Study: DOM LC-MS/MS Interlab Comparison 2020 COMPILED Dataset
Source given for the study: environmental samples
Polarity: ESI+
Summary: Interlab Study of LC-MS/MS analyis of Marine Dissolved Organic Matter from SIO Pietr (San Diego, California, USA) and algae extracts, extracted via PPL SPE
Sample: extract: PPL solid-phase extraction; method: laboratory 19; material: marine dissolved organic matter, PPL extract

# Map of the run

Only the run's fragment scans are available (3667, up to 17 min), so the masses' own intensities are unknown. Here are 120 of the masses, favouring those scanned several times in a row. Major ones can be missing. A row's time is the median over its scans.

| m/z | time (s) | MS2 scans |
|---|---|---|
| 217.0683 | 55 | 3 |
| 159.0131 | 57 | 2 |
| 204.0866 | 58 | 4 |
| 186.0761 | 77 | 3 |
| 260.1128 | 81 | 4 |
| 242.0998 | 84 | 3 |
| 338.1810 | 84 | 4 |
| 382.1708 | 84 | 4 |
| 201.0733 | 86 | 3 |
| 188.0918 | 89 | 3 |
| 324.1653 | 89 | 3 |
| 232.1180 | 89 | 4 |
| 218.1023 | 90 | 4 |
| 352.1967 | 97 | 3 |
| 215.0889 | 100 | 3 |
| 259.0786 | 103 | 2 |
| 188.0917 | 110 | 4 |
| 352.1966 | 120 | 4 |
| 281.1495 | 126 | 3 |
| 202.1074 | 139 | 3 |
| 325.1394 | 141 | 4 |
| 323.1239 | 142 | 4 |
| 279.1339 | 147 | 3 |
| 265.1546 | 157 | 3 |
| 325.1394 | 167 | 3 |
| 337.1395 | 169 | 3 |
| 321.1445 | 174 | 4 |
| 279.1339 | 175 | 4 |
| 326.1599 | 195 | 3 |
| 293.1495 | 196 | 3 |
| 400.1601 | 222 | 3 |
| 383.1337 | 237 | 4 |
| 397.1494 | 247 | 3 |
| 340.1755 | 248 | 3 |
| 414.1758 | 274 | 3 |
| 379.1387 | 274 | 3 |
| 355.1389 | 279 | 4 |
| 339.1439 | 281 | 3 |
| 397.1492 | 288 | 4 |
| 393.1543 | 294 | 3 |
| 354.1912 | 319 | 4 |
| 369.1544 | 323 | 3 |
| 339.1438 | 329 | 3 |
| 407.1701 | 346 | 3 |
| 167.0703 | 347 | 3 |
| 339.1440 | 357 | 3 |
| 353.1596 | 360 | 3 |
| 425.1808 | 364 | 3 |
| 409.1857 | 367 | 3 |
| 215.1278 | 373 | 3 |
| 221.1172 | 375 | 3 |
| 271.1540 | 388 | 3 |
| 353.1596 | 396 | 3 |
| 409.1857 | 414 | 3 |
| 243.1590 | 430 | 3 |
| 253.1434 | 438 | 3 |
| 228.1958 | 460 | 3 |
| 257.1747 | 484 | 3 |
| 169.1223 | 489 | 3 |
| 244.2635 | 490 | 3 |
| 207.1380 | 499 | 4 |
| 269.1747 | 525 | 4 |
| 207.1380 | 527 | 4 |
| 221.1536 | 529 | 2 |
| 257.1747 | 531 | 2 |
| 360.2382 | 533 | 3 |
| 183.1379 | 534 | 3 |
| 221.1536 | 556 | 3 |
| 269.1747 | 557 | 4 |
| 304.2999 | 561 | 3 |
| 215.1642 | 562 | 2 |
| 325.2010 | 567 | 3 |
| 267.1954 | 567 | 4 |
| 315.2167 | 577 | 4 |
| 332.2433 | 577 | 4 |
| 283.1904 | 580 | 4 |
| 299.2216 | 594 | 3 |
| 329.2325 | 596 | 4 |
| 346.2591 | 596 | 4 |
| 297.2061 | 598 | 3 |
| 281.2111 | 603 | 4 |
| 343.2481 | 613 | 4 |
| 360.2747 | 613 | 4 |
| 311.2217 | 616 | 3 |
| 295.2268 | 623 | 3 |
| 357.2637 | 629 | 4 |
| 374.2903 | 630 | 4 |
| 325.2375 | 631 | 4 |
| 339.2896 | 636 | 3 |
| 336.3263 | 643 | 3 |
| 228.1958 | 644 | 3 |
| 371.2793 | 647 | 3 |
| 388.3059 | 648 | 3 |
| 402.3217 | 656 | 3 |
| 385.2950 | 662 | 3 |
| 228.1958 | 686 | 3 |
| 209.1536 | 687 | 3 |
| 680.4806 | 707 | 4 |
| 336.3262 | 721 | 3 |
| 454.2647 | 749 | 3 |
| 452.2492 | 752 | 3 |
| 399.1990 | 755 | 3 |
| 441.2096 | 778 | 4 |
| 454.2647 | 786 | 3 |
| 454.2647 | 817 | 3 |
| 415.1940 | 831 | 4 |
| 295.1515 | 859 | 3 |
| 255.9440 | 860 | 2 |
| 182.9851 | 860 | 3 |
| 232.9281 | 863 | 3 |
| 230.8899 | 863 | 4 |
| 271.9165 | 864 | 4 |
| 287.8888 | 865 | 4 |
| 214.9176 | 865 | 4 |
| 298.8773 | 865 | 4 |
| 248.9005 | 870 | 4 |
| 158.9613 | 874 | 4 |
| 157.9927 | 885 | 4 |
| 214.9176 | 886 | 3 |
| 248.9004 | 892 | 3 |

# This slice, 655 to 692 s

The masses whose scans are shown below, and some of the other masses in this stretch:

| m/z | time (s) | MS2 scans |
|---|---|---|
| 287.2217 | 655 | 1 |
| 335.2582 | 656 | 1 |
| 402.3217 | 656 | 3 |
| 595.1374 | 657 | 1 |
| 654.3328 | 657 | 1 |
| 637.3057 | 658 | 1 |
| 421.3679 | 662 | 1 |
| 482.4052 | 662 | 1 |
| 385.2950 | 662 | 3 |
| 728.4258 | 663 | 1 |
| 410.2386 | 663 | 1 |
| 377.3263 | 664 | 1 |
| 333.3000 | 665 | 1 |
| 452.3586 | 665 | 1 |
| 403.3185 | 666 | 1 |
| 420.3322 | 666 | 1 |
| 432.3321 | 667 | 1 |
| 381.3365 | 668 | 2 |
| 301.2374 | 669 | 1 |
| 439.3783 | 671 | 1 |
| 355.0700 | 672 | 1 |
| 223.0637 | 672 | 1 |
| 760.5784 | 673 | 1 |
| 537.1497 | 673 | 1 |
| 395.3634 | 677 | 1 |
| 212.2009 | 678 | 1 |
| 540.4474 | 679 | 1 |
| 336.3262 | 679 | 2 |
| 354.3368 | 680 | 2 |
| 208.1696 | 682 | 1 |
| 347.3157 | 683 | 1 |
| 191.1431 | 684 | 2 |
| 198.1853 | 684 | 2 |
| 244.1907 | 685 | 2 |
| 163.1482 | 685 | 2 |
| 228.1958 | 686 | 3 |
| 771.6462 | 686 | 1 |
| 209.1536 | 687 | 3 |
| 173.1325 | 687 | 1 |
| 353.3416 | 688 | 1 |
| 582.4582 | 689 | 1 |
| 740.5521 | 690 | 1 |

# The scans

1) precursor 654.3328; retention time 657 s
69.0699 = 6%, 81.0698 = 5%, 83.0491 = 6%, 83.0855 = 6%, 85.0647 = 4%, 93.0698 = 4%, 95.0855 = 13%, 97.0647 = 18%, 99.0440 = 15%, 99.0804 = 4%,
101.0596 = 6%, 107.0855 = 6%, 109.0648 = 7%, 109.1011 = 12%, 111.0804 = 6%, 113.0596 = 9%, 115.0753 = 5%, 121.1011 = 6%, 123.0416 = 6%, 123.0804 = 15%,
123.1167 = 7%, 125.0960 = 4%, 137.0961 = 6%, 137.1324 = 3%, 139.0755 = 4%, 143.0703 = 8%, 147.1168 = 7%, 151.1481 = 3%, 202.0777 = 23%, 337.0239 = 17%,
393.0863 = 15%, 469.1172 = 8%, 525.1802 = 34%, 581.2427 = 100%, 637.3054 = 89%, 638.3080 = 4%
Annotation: Ion formula probably C33H54NO8P2+. A better scan would help confirm this.
Assigned peaks: 637.3054 C33H51O8P2+ loss of NH3 | 581.2427 C29H43O8P2+ loss of C4H11N | 525.1802 C25H35O8P2+ | 469.1172 C21H27O8P2+ | 393.0863 C15H23O8P2+ | 337.0239 C11H15O8P2+ | 147.1168 C11H15+ | 143.0703 C7H11O3+ | 137.0961 C9H13O+ | 123.1167 C9H15+ | 115.0753 C6H11O2+ | 113.0596 C6H9O2+ | 111.0804 C7H11O+ | 109.1011 C8H13+ | 109.0648 C7H9O+ | 107.0855 C8H11+ | 101.0596 C5H9O2+ | 99.0804 C6H11O+ | 99.0440 C5H7O2+ | 97.0647 C6H9O+ | 95.0855 C7H11+ | 93.0698 C7H9+ | 83.0855 C6H11+ | 83.0491 C5H7O+ | 81.0698 C6H9+ | 69.0699 C5H9+

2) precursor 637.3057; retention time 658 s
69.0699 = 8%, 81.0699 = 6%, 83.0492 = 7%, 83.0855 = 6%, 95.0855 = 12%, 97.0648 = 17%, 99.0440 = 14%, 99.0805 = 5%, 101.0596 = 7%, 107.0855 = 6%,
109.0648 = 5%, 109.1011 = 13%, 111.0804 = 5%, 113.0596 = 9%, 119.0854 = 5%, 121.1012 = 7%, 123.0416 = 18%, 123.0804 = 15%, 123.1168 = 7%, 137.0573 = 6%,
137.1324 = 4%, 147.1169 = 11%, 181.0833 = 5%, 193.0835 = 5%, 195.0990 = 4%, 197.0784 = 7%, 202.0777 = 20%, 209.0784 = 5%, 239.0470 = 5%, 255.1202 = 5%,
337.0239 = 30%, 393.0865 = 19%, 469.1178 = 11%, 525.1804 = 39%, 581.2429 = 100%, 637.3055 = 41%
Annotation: [M+H]+ of C33H50O8P2; best candidate, uncertain: CC(C)(C)c1ccc(OP2(=O)OCC3(CO2)COP(=O)(Oc2ccc(C(C)(C)C)cc2C(C)(C)C)OC3)c(C(C)(C)C)c1. A better scan would help confirm this.
Candidates for C33H50O8P2 [M+H]+, with the chance of each: CC(C)(C)c1ccc(OP2(=O)OCC3(CO2)COP(=O)(Oc2ccc(C(C)(C)C)cc2C(C)(C)C)OC3)c(C(C)(C)C)c1: 0.60 | something else: 0.40
Assigned peaks: 637.3055 precursor | 581.2429 C29H43O8P2+ loss of C4H8 | 525.1804 C25H35O8P2+ | 469.1178 C21H27O8P2+ | 393.0865 C15H23O8P2+ | 337.0239 C11H15O8P2+ | 239.0470 C11H12O4P+ | 147.1169 C11H15+ | 137.1324 C10H17+ | 123.1168 C9H15+ | 119.0854 C9H11+ | 113.0596 C6H9O2+ | 111.0804 C7H11O+ | 109.1011 C8H13+ | 109.0648 C7H9O+ | 107.0855 C8H11+ | 101.0596 C5H9O2+ | 99.0805 C6H11O+ | 99.0440 C5H7O2+ | 97.0648 C6H9O+ | 95.0855 C7H11+ | 83.0855 C6H11+ | 83.0492 C5H7O+ | 81.0699 C6H9+ | 69.0699 C5H9+

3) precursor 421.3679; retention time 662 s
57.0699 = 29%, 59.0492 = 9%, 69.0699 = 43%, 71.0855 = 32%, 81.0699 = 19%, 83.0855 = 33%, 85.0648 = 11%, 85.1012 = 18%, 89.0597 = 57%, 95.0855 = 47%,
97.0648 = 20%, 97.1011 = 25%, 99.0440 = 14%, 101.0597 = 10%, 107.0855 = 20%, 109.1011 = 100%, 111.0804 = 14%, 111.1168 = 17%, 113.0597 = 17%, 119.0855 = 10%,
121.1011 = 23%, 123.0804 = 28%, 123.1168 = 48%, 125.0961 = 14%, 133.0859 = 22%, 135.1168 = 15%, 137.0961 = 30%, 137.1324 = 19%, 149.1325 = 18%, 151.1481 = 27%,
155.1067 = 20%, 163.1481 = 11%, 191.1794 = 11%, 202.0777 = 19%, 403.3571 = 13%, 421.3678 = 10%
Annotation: Likely formula C27H48O3 ([M+H]+, ion C27H49O3+).
Assigned peaks: 421.3678 precursor | 403.3571 C27H47O2+ loss of H2O | 191.1794 C14H23+ | 163.1481 C12H19+ | 155.1067 C9H15O2+ | 151.1481 C11H19+ | 149.1325 C11H17+ | 137.1324 C10H17+ | 137.0961 C9H13O+ | 135.1168 C10H15+ | 125.0961 C8H13O+ | 123.1168 C9H15+ | 119.0855 C9H11+ | 113.0597 C6H9O2+ | 111.1168 C8H15+ | 111.0804 C7H11O+ | 109.1011 C8H13+ | 107.0855 C8H11+ | 101.0597 C5H9O2+ | 99.0440 C5H7O2+ | 97.1011 C7H13+ | 97.0648 C6H9O+ | 95.0855 C7H11+ | 85.1012 C6H13+ | 85.0648 C5H9O+ | 83.0855 C6H11+ | 81.0699 C6H9+ | 71.0855 C5H11+ | 69.0699 C5H9+ | 59.0492 C3H7O+ | 57.0699 C4H9+

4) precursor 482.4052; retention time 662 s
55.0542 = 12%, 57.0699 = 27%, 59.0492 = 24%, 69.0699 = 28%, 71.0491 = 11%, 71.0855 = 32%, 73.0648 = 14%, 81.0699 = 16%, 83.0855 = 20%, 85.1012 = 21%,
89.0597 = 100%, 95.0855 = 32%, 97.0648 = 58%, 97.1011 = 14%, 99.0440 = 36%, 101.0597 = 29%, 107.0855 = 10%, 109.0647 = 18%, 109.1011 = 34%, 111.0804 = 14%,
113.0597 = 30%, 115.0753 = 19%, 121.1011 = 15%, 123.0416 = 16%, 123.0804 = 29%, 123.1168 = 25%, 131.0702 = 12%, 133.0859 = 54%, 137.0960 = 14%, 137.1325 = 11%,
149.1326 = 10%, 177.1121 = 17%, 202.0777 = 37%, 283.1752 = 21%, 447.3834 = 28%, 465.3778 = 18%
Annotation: Likely formula C25H52O7 ([M+NH4]+, ion C25H56NO7+). Likely class: Organooxygen compounds. A better scan would help confirm this.
Candidates for C25H52O7 [M+NH4]+, with the chance of each: CCCCCCCCCCCCCOCCOCCOCCOCCOCCOCCO: 0.22 | CCCCCCCCCCCC(C)OCCOCCOCCOCCOCCOCCO (in silico): 0.06 | something else: 0.72
Assigned peaks: 465.3778 C25H53O7+ loss of NH3 | 283.1752 C12H27O7+ | 149.1326 C11H17+ | 137.1325 C10H17+ | 137.0960 C9H13O+ | 131.0702 C6H11O3+ | 123.1168 C9H15+ | 115.0753 C6H11O2+ | 113.0597 C6H9O2+ | 111.0804 C7H11O+ | 109.1011 C8H13+ | 109.0647 C7H9O+ | 107.0855 C8H11+ | 101.0597 C5H9O2+ | 99.0440 C5H7O2+ | 97.1011 C7H13+ | 97.0648 C6H9O+ | 95.0855 C7H11+ | 85.1012 C6H13+ | 83.0855 C6H11+ | 81.0699 C6H9+ | 73.0648 C4H9O+ | 71.0855 C5H11+ | 71.0491 C4H7O+ | 69.0699 C5H9+ | 59.0492 C3H7O+ | 57.0699 C4H9+ | 55.0542 C4H7+

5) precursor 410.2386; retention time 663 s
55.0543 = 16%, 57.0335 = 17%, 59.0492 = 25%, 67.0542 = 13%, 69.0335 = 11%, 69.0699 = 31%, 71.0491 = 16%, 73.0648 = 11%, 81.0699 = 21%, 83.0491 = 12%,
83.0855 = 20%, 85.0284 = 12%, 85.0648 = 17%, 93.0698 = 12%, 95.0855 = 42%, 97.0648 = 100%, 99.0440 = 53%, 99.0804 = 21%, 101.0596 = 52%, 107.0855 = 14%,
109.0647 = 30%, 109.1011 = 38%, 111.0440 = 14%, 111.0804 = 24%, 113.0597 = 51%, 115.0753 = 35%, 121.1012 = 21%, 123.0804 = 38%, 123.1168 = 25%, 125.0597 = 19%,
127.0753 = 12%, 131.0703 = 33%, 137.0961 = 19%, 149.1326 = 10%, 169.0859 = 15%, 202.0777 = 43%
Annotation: Likely formula C18H32O9 ([M+NH4]+, ion C18H36NO9+).
Assigned peaks: 169.0859 C9H13O3+ | 149.1326 C11H17+ | 137.0961 C9H13O+ | 131.0703 C6H11O3+ | 127.0753 C7H11O2+ | 125.0597 C7H9O2+ | 123.1168 C9H15+ | 115.0753 C6H11O2+ | 113.0597 C6H9O2+ | 111.0804 C7H11O+ | 111.0440 C6H7O2+ | 109.1011 C8H13+ | 109.0647 C7H9O+ | 107.0855 C8H11+ | 101.0596 C5H9O2+ | 99.0804 C6H11O+ | 99.0440 C5H7O2+ | 97.0648 C6H9O+ | 95.0855 C7H11+ | 93.0698 C7H9+ | 85.0648 C5H9O+ | 85.0284 C4H5O2+ | 83.0855 C6H11+ | 83.0491 C5H7O+ | 81.0699 C6H9+ | 73.0648 C4H9O+ | 71.0491 C4H7O+ | 69.0699 C5H9+ | 69.0335 C4H5O+ | 67.0542 C5H7+ | 59.0492 C3H7O+ | 57.0335 C3H5O+ | 55.0543 C4H7+

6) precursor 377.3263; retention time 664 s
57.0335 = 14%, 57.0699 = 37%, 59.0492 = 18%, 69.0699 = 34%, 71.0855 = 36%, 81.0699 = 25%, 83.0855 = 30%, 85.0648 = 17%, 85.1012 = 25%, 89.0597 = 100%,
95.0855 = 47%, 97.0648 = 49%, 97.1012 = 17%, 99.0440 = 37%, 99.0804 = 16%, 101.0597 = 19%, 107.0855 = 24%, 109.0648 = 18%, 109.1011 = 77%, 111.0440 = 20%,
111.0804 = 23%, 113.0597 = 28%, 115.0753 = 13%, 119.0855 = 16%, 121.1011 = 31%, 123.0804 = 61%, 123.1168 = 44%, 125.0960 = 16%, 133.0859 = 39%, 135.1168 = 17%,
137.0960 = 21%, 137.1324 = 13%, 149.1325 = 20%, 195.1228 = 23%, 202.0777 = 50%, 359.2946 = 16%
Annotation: Likely formula C21H44O5 ([M+H]+, ion C21H45O5+). Likely class: Organooxygen compounds. A better scan would help confirm this.
Candidates for C21H44O5 [M+H]+, with the chance of each: 2-[2-[2-(2-tridecoxyethoxy)ethoxy]ethoxy]ethanol, CCCCCCCCCCCCCOCCOCCOCCOCCO: 0.42 | 2-[2-[2-[2-(11-methyldodecoxy)ethoxy]ethoxy]ethoxy]ethanol, CC(C)CCCCCCCCCCOCCOCCOCCOCCO: 0.03 | something else: 0.55
Assigned peaks: 195.1228 C8H19O5+ | 149.1325 C11H17+ | 137.1324 C10H17+ | 137.0960 C9H13O+ | 135.1168 C10H15+ | 125.0960 C8H13O+ | 123.1168 C9H15+ | 119.0855 C9H11+ | 115.0753 C6H11O2+ | 113.0597 C6H9O2+ | 111.0804 C7H11O+ | 111.0440 C6H7O2+ | 109.1011 C8H13+ | 109.0648 C7H9O+ | 107.0855 C8H11+ | 101.0597 C5H9O2+ | 99.0804 C6H11O+ | 99.0440 C5H7O2+ | 97.1012 C7H13+ | 97.0648 C6H9O+ | 95.0855 C7H11+ | 85.1012 C6H13+ | 85.0648 C5H9O+ | 83.0855 C6H11+ | 81.0699 C6H9+ | 71.0855 C5H11+ | 69.0699 C5H9+ | 59.0492 C3H7O+ | 57.0699 C4H9+ | 57.0335 C3H5O+

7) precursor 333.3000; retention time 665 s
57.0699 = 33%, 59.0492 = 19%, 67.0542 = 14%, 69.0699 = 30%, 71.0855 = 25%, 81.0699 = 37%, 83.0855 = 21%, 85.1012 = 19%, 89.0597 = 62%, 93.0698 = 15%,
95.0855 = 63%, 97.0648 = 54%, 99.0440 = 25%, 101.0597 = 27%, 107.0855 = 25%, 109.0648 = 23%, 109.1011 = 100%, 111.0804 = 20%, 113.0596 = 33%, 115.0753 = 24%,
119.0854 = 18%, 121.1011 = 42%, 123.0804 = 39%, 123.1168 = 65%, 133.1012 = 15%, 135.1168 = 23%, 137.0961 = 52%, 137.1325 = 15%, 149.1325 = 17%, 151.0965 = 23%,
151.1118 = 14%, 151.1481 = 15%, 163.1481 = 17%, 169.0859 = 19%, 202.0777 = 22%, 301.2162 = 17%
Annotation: Tentatively 2-[2-(2-tridecoxyethoxy)ethoxy]ethanol, CCCCCCCCCCCCCOCCOCCOCCO or a related isomer (C19H40O4, [M+H]+). Likely class: Organooxygen compounds. A better scan would help confirm this.
Assigned peaks: 163.1481 C12H19+ | 151.1481 C11H19+ | 151.1118 C10H15O+ | 151.0965 C6H15O4+ | 149.1325 C11H17+ | 137.1325 C10H17+ | 137.0961 C9H13O+ | 135.1168 C10H15+ | 133.1012 C10H13+ | 123.1168 C9H15+ | 119.0854 C9H11+ | 115.0753 C6H11O2+ | 113.0596 C6H9O2+ | 111.0804 C7H11O+ | 109.1011 C8H13+ | 109.0648 C7H9O+ | 107.0855 C8H11+ | 101.0597 C5H9O2+ | 99.0440 C5H7O2+ | 97.0648 C6H9O+ | 95.0855 C7H11+ | 93.0698 C7H9+ | 85.1012 C6H13+ | 83.0855 C6H11+ | 81.0699 C6H9+ | 71.0855 C5H11+ | 69.0699 C5H9+ | 67.0542 C5H7+ | 59.0492 C3H7O+ | 57.0699 C4H9+

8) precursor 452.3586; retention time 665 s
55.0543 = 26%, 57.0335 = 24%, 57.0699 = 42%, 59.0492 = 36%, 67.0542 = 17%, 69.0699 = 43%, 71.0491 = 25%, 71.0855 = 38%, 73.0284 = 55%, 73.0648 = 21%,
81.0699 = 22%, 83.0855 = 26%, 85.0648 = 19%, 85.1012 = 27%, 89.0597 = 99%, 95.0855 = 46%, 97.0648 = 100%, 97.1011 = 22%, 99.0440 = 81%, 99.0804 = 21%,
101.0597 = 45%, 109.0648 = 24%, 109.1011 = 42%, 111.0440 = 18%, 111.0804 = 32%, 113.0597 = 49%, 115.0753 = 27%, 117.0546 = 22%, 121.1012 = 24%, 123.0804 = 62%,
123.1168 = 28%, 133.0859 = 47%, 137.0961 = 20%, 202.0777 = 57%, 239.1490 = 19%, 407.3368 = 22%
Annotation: Likely formula C23H46O7 ([M+NH4]+, ion C23H50NO7+). Likely class: Carboxylic acids and derivatives. A better scan would help confirm this.
Candidates for C23H46O7 [M+NH4]+, with the chance of each: CCCCCCCCCCCCOCCOCCOCCOCCOCCOC=O (in silico): 0.07 | C=CCCCCCCCCCOCCOCCOCCOCCOCCOCCO: 0.06 | something else: 0.87
Assigned peaks: 407.3368 C22H47O6+ loss of CH3NO | 239.1490 C10H23O6+ | 137.0961 C9H13O+ | 133.0859 C6H13O3+ | 123.1168 C9H15+ | 117.0546 C5H9O3+ | 115.0753 C6H11O2+ | 113.0597 C6H9O2+ | 111.0804 C7H11O+ | 111.0440 C6H7O2+ | 109.1011 C8H13+ | 109.0648 C7H9O+ | 101.0597 C5H9O2+ | 99.0804 C6H11O+ | 99.0440 C5H7O2+ | 97.1011 C7H13+ | 97.0648 C6H9O+ | 95.0855 C7H11+ | 89.0597 C4H9O2+ | 85.1012 C6H13+ | 85.0648 C5H9O+ | 83.0855 C6H11+ | 81.0699 C6H9+ | 73.0648 C4H9O+ | 73.0284 C3H5O2+ | 71.0855 C5H11+ | 71.0491 C4H7O+ | 69.0699 C5H9+ | 67.0542 C5H7+ | 59.0492 C3H7O+ | 57.0699 C4H9+ | 57.0335 C3H5O+ | 55.0543 C4H7+

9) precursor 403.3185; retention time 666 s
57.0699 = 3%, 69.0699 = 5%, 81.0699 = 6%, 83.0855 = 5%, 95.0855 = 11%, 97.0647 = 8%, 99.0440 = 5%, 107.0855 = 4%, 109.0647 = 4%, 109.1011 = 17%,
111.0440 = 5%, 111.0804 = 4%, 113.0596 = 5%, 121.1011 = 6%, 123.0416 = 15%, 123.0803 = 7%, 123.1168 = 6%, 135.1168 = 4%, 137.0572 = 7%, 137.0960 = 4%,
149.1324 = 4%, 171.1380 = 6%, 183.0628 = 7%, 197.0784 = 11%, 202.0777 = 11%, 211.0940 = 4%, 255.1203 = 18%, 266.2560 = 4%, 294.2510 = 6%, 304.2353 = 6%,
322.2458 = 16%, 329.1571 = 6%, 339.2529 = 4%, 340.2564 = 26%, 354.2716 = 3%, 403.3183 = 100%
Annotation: Likely formula C24H44O3 ([M+Na]+, ion C24H44NaO3+). This ion alone may not settle the call.
Assigned peaks: 403.3183 precursor | 171.1380 C10H19O2+ | 149.1324 C11H17+ | 137.0960 C9H13O+ | 137.0572 C6H10NaO2+ | 135.1168 C10H15+ | 123.1168 C9H15+ | 123.0416 C5H8NaO2+ | 113.0596 C6H9O2+ | 111.0804 C7H11O+ | 111.0440 C6H7O2+ | 109.1011 C8H13+ | 109.0647 C7H9O+ | 107.0855 C8H11+ | 99.0440 C5H7O2+ | 97.0647 C6H9O+ | 95.0855 C7H11+ | 83.0855 C6H11+ | 81.0699 C6H9+ | 69.0699 C5H9+ | 57.0699 C4H9+

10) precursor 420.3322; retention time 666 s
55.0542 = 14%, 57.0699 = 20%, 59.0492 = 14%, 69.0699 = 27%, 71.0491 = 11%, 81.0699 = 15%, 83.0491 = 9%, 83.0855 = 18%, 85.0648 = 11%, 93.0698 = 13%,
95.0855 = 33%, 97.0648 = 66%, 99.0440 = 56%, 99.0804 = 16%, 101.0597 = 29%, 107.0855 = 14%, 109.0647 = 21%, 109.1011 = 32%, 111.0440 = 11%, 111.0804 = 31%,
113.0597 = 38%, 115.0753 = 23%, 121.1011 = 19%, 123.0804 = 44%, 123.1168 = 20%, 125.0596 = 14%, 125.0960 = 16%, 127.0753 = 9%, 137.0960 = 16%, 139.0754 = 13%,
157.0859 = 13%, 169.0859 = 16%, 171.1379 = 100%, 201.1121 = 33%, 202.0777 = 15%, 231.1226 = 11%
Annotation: Tentatively Bis(2-butoxyethyl) decanedioate, CCCCOCCOC(=O)CCCCCCCCC(=O)OCCOCCCC or a related isomer (C22H42O6, [M+NH4]+). Likely class: Fatty Acyls. A better scan would help confirm this.
Assigned peaks: 231.1226 C11H19O5+ | 201.1121 C10H17O4+ | 171.1379 C10H19O2+ | 169.0859 C9H13O3+ | 157.0859 C8H13O3+ | 139.0754 C8H11O2+ | 137.0960 C9H13O+ | 127.0753 C7H11O2+ | 125.0960 C8H13O+ | 125.0596 C7H9O2+ | 123.1168 C9H15+ | 115.0753 C6H11O2+ | 113.0597 C6H9O2+ | 111.0804 C7H11O+ | 111.0440 C6H7O2+ | 109.1011 C8H13+ | 109.0647 C7H9O+ | 107.0855 C8H11+ | 101.0597 C5H9O2+ | 99.0804 C6H11O+ | 99.0440 C5H7O2+ | 97.0648 C6H9O+ | 95.0855 C7H11+ | 93.0698 C7H9+ | 85.0648 C5H9O+ | 83.0855 C6H11+ | 83.0491 C5H7O+ | 81.0699 C6H9+ | 71.0491 C4H7O+ | 69.0699 C5H9+ | 59.0492 C3H7O+ | 57.0699 C4H9+ | 55.0542 C4H7+

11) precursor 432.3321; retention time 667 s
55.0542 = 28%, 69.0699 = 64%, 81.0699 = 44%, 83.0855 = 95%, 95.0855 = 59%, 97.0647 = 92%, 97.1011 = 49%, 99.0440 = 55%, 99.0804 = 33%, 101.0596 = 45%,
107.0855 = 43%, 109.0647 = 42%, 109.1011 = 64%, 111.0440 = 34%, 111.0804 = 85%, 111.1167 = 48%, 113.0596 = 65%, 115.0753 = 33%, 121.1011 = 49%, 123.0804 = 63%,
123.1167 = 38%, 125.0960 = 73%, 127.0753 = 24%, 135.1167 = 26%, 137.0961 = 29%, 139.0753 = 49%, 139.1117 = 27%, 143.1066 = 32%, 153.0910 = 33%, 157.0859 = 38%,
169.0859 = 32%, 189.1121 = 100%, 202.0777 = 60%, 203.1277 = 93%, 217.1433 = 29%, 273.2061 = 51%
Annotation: Likely formula C23H42O6 ([M+NH4]+, ion C23H46NO6+).
Assigned peaks: 273.2061 C15H29O4+ | 217.1433 C11H21O4+ | 203.1277 C10H19O4+ | 189.1121 C9H17O4+ | 169.0859 C9H13O3+ | 157.0859 C8H13O3+ | 153.0910 C9H13O2+ | 143.1066 C8H15O2+ | 139.1117 C9H15O+ | 139.0753 C8H11O2+ | 137.0961 C9H13O+ | 135.1167 C10H15+ | 127.0753 C7H11O2+ | 125.0960 C8H13O+ | 123.1167 C9H15+ | 115.0753 C6H11O2+ | 113.0596 C6H9O2+ | 111.1167 C8H15+ | 111.0804 C7H11O+ | 111.0440 C6H7O2+ | 109.1011 C8H13+ | 109.0647 C7H9O+ | 107.0855 C8H11+ | 101.0596 C5H9O2+ | 99.0804 C6H11O+ | 99.0440 C5H7O2+ | 97.1011 C7H13+ | 97.0647 C6H9O+ | 95.0855 C7H11+ | 83.0855 C6H11+ | 81.0699 C6H9+ | 69.0699 C5H9+ | 55.0542 C4H7+

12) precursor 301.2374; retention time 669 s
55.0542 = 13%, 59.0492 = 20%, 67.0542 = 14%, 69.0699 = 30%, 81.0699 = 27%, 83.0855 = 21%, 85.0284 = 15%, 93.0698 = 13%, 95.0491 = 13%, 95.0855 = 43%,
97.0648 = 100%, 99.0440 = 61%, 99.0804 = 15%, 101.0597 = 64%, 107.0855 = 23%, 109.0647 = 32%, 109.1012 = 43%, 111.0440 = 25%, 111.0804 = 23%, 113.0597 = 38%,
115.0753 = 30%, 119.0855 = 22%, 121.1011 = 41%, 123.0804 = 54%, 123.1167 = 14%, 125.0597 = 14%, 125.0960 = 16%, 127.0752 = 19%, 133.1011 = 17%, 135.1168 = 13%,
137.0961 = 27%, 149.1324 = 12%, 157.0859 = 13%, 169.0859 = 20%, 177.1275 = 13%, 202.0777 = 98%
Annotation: Likely formula C17H32O4 ([M+H]+, ion C17H33O4+).
Assigned peaks: 157.0859 C8H13O3+ | 149.1324 C11H17+ | 137.0961 C9H13O+ | 135.1168 C10H15+ | 133.1011 C10H13+ | 127.0752 C7H11O2+ | 125.0960 C8H13O+ | 125.0597 C7H9O2+ | 123.1167 C9H15+ | 119.0855 C9H11+ | 115.0753 C6H11O2+ | 113.0597 C6H9O2+ | 111.0804 C7H11O+ | 111.0440 C6H7O2+ | 109.1012 C8H13+ | 109.0647 C7H9O+ | 107.0855 C8H11+ | 101.0597 C5H9O2+ | 99.0804 C6H11O+ | 99.0440 C5H7O2+ | 97.0648 C6H9O+ | 95.0855 C7H11+ | 95.0491 C6H7O+ | 93.0698 C7H9+ | 85.0284 C4H5O2+ | 83.0855 C6H11+ | 81.0699 C6H9+ | 69.0699 C5H9+ | 67.0542 C5H7+ | 59.0492 C3H7O+ | 55.0542 C4H7+

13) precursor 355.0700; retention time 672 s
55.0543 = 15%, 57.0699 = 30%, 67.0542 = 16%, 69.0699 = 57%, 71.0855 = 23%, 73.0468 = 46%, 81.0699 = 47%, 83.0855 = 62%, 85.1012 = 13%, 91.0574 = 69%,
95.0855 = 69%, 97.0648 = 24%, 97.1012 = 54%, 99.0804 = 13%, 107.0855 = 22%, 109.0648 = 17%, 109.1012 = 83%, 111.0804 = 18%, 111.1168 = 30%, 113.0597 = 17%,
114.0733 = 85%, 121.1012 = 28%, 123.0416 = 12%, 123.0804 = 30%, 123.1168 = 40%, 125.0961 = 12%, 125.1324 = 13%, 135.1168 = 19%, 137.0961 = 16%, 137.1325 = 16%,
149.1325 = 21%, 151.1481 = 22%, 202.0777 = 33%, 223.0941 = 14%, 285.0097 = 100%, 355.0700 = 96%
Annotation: By mass alone: 151.1481 C11H19+, 149.1325 C11H17+, 137.1325 C10H17+, 137.0961 C9H13O+, 135.1168 C10H15+, 125.1324 C9H17+, 125.0961 C8H13O+, 123.1168 C9H15+, 113.0597 C6H9O2+, 111.1168 C8H15+, 111.0804 C7H11O+, 109.1012 C8H13+, 109.0648 C7H9O+, 107.0855 C8H11+, 99.0804 C6H11O+, 97.1012 C7H13+, 97.0648 C6H9O+, 95.0855 C7H11+, 85.1012 C6H13+, 83.0855 C6H11+, 81.0699 C6H9+, 71.0855 C5H11+, 69.0699 C5H9+, 67.0542 C5H7+, 57.0699 C4H9+, 55.0543 C4H7+.

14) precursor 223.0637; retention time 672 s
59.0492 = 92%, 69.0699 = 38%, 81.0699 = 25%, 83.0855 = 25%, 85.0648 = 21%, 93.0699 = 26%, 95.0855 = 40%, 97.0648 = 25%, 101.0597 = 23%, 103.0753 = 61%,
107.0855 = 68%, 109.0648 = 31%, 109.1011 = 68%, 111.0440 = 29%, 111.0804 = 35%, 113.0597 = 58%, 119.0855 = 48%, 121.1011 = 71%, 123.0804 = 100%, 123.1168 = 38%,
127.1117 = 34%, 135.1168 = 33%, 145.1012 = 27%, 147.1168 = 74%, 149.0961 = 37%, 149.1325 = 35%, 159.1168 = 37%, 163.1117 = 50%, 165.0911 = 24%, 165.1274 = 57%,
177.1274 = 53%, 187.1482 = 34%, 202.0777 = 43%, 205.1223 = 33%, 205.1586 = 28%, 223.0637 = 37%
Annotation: By mass alone: 127.1117 C8H15O+, 119.0855 C9H11+, 113.0597 C6H9O2+, 111.0804 C7H11O+, 109.0648 C7H9O+, 107.0855 C8H11+, 103.0753 C5H11O2+, 101.0597 C5H9O2+, 97.0648 C6H9O+, 95.0855 C7H11+, 93.0699 C7H9+, 85.0648 C5H9O+, 83.0855 C6H11+, 81.0699 C6H9+, 69.0699 C5H9+, 59.0492 C3H7O+.

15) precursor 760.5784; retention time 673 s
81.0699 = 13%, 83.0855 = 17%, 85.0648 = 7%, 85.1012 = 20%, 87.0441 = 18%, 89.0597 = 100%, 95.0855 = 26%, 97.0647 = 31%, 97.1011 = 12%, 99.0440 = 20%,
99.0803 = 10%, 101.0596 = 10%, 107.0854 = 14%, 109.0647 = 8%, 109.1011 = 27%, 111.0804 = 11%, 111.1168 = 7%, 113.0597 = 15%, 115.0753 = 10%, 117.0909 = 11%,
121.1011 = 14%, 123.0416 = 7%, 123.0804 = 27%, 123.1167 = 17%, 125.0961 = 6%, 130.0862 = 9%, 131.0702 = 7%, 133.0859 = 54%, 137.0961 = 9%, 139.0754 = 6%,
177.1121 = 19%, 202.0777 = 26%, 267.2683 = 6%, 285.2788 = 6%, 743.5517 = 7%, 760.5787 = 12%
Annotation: Likely formula C38H78O13 ([M+NH4]+, ion C38H82NO13+).
Candidates for C38H78O13 [M+NH4]+, with the chance of each: CCCCCCCCCCCCCCOCCOCCOCCOCCOCCOCCOCCOCCOCCOCCOCCOCCO: 0.20 | something else: 0.80
Assigned peaks: 760.5787 precursor | 743.5517 C38H79O13+ loss of NH3 | 285.2788 C18H37O2+ | 267.2683 C18H35O+ | 177.1121 C8H17O4+ | 139.0754 C8H11O2+ | 137.0961 C9H13O+ | 133.0859 C6H13O3+ | 131.0702 C6H11O3+ | 125.0961 C8H13O+ | 123.1167 C9H15+ | 117.0909 C6H13O2+ | 115.0753 C6H11O2+ | 113.0597 C6H9O2+ | 111.1168 C8H15+ | 111.0804 C7H11O+ | 109.1011 C8H13+ | 109.0647 C7H9O+ | 107.0854 C8H11+ | 101.0596 C5H9O2+ | 99.0803 C6H11O+ | 99.0440 C5H7O2+ | 97.1011 C7H13+ | 97.0647 C6H9O+ | 95.0855 C7H11+ | 89.0597 C4H9O2+ | 87.0441 C4H7O2+ | 85.1012 C6H13+ | 85.0648 C5H9O+ | 83.0855 C6H11+ | 81.0699 C6H9+

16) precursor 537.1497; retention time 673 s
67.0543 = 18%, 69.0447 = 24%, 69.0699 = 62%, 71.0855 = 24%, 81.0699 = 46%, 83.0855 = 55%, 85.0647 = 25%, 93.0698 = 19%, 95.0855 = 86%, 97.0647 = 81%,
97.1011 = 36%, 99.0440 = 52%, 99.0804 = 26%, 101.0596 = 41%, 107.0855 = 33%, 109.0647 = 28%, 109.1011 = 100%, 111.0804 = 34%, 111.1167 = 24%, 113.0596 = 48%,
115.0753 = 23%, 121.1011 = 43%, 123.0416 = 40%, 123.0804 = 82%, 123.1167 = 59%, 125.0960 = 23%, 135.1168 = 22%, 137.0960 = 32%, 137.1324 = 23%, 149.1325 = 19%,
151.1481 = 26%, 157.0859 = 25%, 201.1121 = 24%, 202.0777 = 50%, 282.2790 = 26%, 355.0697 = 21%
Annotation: Reads as siloxane background ion. A better scan would help confirm this.

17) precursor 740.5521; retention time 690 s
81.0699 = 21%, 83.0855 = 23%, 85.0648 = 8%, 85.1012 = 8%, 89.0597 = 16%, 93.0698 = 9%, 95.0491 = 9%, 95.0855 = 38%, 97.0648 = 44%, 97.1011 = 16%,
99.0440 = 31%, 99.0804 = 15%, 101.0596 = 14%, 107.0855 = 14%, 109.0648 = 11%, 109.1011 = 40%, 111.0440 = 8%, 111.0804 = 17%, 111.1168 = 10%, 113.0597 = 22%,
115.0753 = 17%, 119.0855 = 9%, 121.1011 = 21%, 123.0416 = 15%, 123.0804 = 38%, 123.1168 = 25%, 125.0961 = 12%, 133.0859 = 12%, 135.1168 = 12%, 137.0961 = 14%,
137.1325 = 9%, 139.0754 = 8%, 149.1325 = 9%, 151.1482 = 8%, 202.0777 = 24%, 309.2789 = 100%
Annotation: Candidate ion formulas, none certain: C38H78NO12+ 0.80. Assuming C38H78NO12+: assigned product ions: 309.2789 C20H37O2+, 151.1482 C11H19+, 149.1325 C11H17+, 139.0754 C8H11O2+, 137.1325 C10H17+, 137.0961 C9H13O+, 135.1168 C10H15+, 133.0859 C6H13O3+, 125.0961 C8H13O+, 123.1168 C9H15+, 119.0855 C9H11+, 115.0753 C6H11O2+, 113.0597 C6H9O2+, 111.1168 C8H15+, 111.0804 C7H11O+, 111.0440 C6H7O2+, 109.1011 C8H13+, 109.0648 C7H9O+, 107.0855 C8H11+, 101.0596 C5H9O2+, 99.0804 C6H11O+, 99.0440 C5H7O2+, 97.1011 C7H13+, 97.0648 C6H9O+, 95.0855 C7H11+, 95.0491 C6H7O+, 93.0698 C7H9+, 89.0597 C4H9O2+, 85.1012 C6H13+, 85.0648 C5H9O+, 83.0855 C6H11+, 81.0699 C6H9+.

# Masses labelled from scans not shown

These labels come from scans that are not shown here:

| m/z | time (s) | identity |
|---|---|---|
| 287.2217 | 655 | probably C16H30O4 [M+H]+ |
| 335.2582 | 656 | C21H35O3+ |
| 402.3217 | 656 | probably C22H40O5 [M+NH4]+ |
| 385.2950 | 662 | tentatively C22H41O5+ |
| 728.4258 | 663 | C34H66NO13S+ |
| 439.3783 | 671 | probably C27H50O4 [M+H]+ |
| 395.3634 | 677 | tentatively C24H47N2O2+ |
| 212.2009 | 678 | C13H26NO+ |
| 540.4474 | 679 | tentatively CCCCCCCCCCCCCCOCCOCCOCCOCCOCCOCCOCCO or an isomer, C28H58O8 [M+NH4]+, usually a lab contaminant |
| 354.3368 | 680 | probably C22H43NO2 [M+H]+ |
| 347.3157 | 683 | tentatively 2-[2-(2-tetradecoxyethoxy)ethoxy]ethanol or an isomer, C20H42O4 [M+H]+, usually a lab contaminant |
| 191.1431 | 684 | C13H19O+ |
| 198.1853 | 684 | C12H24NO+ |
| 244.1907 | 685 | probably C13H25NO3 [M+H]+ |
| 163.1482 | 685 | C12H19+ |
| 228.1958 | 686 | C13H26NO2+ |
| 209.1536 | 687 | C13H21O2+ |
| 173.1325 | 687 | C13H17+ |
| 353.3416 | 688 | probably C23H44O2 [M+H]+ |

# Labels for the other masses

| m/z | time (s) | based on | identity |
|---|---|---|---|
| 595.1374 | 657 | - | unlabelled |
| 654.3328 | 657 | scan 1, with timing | probably [M+NH4]+ of the molecule that gives 637.3057 (C33H50O8P2), usually a lab contaminant |
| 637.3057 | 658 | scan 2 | tentatively CC(C)(C)c1ccc(OP2(=O)OCC3(CO2)COP(=O)(Oc2ccc(C(C)(C)C)cc2C(C)(C)C)OC3)c(C(C)(C)C)c1, C33H50O8P2 [M+H]+, usually a lab contaminant |
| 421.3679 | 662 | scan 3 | probably C27H48O3 [M+H]+ |
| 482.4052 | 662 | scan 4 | probably C25H52O7 [M+NH4]+ |
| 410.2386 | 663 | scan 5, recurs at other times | probably C18H32O9 [M+NH4]+ (perhaps background, or a peak's tail) |
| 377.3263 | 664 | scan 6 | probably C21H44O5 [M+H]+ |
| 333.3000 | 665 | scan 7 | tentatively 2-[2-(2-tridecoxyethoxy)ethoxy]ethanol or an isomer, C19H40O4 [M+H]+, usually a lab contaminant |
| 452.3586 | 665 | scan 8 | probably C23H46O7 [M+NH4]+ |
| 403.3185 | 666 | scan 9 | probably C24H44O3 [M+Na]+ |
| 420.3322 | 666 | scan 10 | tentatively Bis(2-butoxyethyl) decanedioate or an isomer, C22H42O6 [M+NH4]+, usually a lab contaminant |
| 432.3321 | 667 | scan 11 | probably C23H42O6 [M+NH4]+ |
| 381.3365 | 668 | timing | probably [M+H]+ of the molecule that gives 403.3185 (C24H44O3) |
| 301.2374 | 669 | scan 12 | probably C17H32O4 [M+H]+ |
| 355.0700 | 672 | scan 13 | unlabelled |
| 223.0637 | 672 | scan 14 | unlabelled |
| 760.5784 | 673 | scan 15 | probably C38H78O13 [M+NH4]+, in a PEG-type series, so probably a contaminant |
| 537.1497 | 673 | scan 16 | probably a siloxane background ion |
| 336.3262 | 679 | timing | probably [M+H-H2O]+ of the molecule that gives 354.3368 (C22H43NO2) |
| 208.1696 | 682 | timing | probably [M+H-2H2O]+ of the molecule that gives 244.1907 (C13H25NO3) |
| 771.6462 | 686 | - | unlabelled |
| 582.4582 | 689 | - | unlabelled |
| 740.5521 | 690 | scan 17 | unlabelled |

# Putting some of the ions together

- At 658 s, 2 masses probably come from one molecule, tentatively CC(C)(C)c1ccc(OP2(=O)OCC3(CO2)COP(=O)(Oc2ccc(C(C)(C)C)cc2C(C)(C)C)OC3)c(C(C)(C)C)c1 (C33H50O8P2), usually a lab contaminant: 637.3057 [M+H]+ and 654.3328 [M+NH4]+.
- At 666 s, 2 masses probably come from one molecule, C24H44O3: 403.3185 [M+Na]+ and 381.3365 [M+H]+.
- At 680 s, 2 masses probably come from one molecule, C22H43NO2: 354.3368 [M+H]+ and 336.3262 [M+H-H2O]+.
- At 685 s, 2 masses probably come from one molecule, C13H25NO3: 244.1907 [M+H]+ and 208.1696 [M+H-2H2O]+.